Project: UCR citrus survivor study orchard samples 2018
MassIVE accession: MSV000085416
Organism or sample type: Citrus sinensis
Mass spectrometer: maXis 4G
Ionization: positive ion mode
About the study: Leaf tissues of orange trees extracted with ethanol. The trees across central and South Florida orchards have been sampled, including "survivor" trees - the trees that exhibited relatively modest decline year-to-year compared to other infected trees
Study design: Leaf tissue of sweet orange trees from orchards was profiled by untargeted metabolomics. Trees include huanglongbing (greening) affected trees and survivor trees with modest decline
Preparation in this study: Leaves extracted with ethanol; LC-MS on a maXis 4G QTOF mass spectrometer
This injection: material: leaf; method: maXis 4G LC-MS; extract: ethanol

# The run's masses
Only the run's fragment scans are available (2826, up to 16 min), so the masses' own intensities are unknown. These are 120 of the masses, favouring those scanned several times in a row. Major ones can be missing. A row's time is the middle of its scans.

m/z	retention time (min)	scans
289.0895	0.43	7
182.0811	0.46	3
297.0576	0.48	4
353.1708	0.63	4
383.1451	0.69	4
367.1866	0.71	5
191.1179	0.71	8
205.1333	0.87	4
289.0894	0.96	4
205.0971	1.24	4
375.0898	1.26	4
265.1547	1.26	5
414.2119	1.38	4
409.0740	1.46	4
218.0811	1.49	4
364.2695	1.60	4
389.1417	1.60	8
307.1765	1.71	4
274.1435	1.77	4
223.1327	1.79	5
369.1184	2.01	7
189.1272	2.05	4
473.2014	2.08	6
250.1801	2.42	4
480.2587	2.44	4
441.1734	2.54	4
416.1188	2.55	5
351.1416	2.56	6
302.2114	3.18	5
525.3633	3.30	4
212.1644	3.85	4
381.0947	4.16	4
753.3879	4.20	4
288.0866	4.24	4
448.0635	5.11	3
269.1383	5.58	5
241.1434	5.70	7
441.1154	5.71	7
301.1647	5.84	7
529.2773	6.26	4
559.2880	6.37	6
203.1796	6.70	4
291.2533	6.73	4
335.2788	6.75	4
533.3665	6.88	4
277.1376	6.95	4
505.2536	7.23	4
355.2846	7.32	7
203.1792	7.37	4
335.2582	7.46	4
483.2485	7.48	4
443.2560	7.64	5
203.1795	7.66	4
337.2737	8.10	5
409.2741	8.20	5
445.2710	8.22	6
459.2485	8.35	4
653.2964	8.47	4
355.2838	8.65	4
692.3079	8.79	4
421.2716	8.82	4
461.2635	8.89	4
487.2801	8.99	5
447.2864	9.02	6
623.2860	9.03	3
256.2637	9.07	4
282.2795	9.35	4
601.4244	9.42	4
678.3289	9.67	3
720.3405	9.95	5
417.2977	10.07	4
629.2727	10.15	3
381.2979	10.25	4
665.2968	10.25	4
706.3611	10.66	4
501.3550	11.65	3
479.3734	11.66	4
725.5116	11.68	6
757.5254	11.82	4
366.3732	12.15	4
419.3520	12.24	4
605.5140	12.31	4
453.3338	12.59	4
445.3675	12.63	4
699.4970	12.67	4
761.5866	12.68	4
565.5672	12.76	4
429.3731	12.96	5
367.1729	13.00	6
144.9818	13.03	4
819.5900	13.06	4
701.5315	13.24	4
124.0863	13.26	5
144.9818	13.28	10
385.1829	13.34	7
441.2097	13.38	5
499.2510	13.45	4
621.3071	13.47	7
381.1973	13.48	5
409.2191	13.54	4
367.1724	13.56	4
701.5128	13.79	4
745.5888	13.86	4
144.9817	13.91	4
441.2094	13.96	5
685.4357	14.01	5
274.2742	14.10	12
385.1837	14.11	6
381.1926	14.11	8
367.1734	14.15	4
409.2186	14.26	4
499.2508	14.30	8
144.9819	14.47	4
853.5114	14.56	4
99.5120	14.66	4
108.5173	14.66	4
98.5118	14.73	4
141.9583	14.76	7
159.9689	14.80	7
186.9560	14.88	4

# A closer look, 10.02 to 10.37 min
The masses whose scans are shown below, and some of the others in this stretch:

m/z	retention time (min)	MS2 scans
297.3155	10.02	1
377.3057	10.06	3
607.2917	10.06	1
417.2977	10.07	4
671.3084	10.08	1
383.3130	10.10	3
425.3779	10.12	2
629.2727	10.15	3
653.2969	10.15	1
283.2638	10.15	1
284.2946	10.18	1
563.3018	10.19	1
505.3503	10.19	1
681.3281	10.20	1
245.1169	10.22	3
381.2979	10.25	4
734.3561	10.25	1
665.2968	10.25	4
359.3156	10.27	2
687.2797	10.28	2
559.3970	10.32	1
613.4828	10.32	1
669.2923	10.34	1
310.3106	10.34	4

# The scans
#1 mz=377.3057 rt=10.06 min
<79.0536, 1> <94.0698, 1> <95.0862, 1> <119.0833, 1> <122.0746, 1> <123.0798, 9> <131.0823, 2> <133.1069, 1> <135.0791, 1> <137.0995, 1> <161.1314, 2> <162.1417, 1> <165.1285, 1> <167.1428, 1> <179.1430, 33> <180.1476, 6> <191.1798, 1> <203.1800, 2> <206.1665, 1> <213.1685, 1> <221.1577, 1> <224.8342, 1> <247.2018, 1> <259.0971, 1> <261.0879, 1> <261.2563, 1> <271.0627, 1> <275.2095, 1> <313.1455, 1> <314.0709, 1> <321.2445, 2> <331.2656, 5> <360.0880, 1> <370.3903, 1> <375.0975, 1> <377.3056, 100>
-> Composition C24H41O3+; not identified further. This scan alone may not settle the call. Estimated probability 0.97.

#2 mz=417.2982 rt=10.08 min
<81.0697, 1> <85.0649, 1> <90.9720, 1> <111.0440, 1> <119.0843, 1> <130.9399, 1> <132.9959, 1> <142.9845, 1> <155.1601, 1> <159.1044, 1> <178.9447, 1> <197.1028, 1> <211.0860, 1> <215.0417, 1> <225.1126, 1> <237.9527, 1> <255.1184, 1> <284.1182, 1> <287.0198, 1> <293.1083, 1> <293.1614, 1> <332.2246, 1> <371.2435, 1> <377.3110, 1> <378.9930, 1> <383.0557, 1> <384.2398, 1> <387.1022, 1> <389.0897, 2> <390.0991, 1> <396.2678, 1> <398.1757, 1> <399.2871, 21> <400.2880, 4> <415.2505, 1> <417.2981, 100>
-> Ion formula probably C24H42NaO4+. This scan alone may not settle the call. Estimated probability 0.89.

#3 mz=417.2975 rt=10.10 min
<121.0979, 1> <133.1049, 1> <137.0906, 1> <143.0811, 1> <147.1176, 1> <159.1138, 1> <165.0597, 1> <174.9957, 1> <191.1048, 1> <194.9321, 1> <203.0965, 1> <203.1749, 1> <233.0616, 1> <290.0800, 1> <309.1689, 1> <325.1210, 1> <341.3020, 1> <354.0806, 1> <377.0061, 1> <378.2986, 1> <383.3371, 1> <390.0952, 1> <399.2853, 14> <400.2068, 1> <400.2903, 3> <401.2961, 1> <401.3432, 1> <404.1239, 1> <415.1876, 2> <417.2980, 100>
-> Fragments: 399.2853 C24H40NaO3+, 147.1176 C11H15+. Ion formula probably C24H42NaO4+. Estimated probability 0.59.

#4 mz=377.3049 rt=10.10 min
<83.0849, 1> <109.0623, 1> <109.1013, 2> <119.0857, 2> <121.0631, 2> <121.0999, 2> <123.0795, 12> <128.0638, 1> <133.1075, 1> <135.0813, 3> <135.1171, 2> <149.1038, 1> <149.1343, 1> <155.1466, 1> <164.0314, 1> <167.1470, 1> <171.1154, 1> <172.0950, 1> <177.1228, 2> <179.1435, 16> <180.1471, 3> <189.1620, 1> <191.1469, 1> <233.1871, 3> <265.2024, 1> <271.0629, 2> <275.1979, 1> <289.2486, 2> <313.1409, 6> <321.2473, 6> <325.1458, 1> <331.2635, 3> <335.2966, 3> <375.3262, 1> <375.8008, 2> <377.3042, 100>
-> Composition C24H41O3+; not identified further. Estimated probability 0.92.

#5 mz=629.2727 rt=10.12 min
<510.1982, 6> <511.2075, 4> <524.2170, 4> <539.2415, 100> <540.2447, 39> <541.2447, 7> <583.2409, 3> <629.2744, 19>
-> C36H38N4NaO5+; most likely C36H38N4O5 as [M+Na]+. No structure assigned. Estimated probability 0.74.

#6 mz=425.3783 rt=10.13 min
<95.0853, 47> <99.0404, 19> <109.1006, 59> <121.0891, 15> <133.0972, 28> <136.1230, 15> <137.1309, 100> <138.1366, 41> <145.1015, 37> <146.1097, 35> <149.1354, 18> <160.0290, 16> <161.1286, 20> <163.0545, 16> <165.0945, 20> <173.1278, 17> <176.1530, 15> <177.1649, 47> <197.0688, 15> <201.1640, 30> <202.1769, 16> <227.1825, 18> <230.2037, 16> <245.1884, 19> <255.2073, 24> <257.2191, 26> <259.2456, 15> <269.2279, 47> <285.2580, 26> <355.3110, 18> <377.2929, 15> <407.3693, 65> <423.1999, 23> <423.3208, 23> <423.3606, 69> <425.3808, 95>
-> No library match. No formula scored well. Small ions: 173.1278 C8H17N2O2+, 161.1286 C7H17N2O2+, 133.0972 C5H13N2O2+, 109.1006 C8H13+, 95.0853 C7H11+.

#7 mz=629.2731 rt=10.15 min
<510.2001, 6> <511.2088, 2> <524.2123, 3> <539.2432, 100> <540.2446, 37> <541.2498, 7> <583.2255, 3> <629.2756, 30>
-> C36H38N4NaO5+; most likely C36H38N4O5 as [M+Na]+. No structure assigned. Estimated probability 0.74.

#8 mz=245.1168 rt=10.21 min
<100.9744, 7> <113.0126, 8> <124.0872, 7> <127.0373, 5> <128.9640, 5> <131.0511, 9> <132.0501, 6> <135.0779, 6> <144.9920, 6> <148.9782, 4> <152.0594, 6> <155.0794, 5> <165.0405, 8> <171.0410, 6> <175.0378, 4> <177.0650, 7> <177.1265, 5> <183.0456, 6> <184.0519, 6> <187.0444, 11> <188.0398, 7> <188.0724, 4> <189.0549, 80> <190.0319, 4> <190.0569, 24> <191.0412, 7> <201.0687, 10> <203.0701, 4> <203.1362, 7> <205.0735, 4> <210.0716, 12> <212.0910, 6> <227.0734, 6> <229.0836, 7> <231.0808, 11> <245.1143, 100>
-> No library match. No formula scored well. Losses from the precursor: C4H8 to 189.0549. Small ions: 124.0872 C6H10N3+.

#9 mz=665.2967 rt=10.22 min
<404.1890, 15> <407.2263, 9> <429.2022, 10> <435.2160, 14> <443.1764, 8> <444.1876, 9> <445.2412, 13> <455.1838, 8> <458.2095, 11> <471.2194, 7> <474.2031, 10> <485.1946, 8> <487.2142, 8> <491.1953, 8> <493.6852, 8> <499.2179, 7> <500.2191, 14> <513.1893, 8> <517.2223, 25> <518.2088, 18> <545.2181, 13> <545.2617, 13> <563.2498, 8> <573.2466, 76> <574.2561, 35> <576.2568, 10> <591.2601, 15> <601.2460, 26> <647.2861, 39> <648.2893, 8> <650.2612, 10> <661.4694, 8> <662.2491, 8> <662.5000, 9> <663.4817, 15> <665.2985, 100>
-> Assigned product ions: 647.2861 C38H39N4O6+, 591.2601 C35H35N4O5+, 563.2498 C30H35N4O7+, 545.2181 C33H29N4O4+, 491.1953 C31H27N2O4+, 429.2022 C23H29N2O6+. Ion formula probably C38H41N4O7+. Estimated probability 0.57.
Chance of each structure for C38H40N4O7 [M+H]+:
NCC(=O)N1CCC23c4c5ccc(O)c4OC2c2[nH]c4c(c2CC3(O)C1C5)CC1(O)C2Cc3ccc(O)c5c3C1(CCN2CC1CC1)C4O5, p=14%
not listed, p=86%

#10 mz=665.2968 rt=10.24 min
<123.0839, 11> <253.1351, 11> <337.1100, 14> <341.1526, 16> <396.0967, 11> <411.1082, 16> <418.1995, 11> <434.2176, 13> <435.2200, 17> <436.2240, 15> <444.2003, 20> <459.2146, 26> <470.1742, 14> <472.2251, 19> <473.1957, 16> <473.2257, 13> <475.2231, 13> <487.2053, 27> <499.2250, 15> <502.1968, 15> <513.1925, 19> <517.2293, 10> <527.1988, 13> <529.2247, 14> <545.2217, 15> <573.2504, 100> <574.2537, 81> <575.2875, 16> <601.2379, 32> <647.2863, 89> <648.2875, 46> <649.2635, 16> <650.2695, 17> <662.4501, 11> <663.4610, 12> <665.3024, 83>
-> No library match. Candidate ion formulas, none certain: C36H43F2N4O4S+ 0.50. Losses from the precursor: H2O to 647.2863.

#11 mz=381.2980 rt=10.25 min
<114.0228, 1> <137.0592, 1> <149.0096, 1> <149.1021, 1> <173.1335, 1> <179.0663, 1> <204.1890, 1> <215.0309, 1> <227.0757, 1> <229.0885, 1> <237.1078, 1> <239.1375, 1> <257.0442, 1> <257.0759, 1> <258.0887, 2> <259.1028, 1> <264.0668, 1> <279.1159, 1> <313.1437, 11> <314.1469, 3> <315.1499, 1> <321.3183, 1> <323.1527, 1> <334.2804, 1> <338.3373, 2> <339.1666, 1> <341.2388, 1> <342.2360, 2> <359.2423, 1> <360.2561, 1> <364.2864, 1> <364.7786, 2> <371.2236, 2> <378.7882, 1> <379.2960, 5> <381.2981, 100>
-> Composition C21H42NaO4+; not identified further. Another ion of the same compound would help confirm this.

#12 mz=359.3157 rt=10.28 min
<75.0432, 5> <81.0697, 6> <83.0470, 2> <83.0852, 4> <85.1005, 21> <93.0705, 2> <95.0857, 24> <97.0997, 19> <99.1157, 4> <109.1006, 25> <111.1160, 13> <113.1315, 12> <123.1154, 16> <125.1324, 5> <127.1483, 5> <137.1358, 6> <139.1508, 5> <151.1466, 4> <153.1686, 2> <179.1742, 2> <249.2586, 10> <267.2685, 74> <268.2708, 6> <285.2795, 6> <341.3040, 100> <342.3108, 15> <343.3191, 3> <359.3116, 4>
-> Assigned product ions: 341.3040 C21H41O3+, 267.2685 C18H35O+, 109.1006 C8H13+. Likely the lipid MG 18:0 (C21H42O4, [M+H]+). Estimated probability 0.76.

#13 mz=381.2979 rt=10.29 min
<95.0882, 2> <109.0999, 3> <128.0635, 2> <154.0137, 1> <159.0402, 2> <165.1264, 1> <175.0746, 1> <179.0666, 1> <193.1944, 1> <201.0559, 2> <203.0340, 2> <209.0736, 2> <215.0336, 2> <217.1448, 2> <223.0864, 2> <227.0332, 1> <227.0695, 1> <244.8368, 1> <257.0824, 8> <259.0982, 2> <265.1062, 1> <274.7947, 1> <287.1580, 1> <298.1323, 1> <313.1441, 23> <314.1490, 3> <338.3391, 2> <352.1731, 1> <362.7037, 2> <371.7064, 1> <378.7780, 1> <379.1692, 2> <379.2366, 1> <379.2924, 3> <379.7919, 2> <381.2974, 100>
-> Comes out with scan 12, and the two masses fit one molecule, C21H42O4, as [M+H]+ there and [M+Na]+ here. So this ion is probably C21H42NaO4+.

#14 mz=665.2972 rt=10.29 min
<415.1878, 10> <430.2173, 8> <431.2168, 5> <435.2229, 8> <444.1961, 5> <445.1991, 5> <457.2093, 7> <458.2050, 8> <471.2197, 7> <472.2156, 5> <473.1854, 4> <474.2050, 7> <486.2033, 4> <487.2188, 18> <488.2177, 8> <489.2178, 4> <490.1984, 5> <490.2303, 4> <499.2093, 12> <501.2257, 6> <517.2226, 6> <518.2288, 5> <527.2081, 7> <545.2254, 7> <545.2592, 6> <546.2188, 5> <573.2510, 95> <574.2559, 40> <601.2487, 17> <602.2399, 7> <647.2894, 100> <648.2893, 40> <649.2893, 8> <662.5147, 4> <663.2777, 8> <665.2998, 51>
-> Fragment formulas: 488.2177 C28H30N3O5+, 487.2188 C24H31N4O7+, 435.2229 C21H31N4O6+. Ion formula probably C38H41N4O7+. Estimated probability 0.51.

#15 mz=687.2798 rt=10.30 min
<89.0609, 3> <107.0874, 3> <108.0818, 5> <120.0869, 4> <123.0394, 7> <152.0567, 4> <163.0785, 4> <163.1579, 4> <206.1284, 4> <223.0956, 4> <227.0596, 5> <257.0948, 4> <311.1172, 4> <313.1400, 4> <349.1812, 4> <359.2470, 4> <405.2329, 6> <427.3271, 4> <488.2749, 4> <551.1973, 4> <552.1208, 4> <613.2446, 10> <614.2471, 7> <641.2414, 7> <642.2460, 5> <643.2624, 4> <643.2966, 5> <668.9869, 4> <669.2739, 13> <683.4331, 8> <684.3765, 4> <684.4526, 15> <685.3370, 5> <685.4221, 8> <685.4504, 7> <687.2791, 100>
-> Ion formula probably C38H40N4NaO7+. Another ion of the same compound would help confirm this.

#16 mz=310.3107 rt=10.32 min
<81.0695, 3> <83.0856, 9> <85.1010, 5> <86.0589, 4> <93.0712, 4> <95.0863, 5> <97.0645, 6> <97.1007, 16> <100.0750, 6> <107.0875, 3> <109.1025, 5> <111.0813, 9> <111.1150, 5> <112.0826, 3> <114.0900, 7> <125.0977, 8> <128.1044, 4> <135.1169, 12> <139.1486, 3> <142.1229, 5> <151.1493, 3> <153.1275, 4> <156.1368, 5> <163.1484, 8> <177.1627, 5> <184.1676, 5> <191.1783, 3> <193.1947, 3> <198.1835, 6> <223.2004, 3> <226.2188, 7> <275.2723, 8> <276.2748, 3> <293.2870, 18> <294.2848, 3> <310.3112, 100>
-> Assigned ions: 135.1169 C10H15+, 97.1007 C7H13+, 83.0856 C6H11+. Composition C20H40NO+; not identified further.

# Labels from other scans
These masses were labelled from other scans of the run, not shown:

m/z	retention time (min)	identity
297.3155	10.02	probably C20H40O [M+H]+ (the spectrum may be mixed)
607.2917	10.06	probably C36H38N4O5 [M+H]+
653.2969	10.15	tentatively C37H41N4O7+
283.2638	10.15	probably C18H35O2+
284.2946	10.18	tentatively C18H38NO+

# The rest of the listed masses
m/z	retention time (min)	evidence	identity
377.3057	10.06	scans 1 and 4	probably C24H41O3+
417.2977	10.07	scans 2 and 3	tentatively C24H42NaO4+
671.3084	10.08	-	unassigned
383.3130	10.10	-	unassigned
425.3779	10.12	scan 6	unassigned
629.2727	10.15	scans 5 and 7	probably C36H38N4O5 [M+Na]+
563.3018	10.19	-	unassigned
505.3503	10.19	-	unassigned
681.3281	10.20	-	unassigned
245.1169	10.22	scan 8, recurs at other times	unassigned (perhaps background, or a peak's tail)
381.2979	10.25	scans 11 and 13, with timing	probably [M+Na]+ of the molecule that gives 359.3156 (likely MG 18:0)
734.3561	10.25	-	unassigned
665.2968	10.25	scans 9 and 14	tentatively C38H41N4O7+
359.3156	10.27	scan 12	likely MG 18:0, C21H42O4 [M+H]+
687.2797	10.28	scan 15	tentatively C38H40N4NaO7+
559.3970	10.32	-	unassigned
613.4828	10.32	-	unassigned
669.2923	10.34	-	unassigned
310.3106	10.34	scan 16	probably C20H40NO+

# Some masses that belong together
- At 10.27 min, 2 masses probably come from one molecule, likely MG 18:0 (C21H42O4): 359.3156 [M+H]+ and 381.2979 [M+Na]+.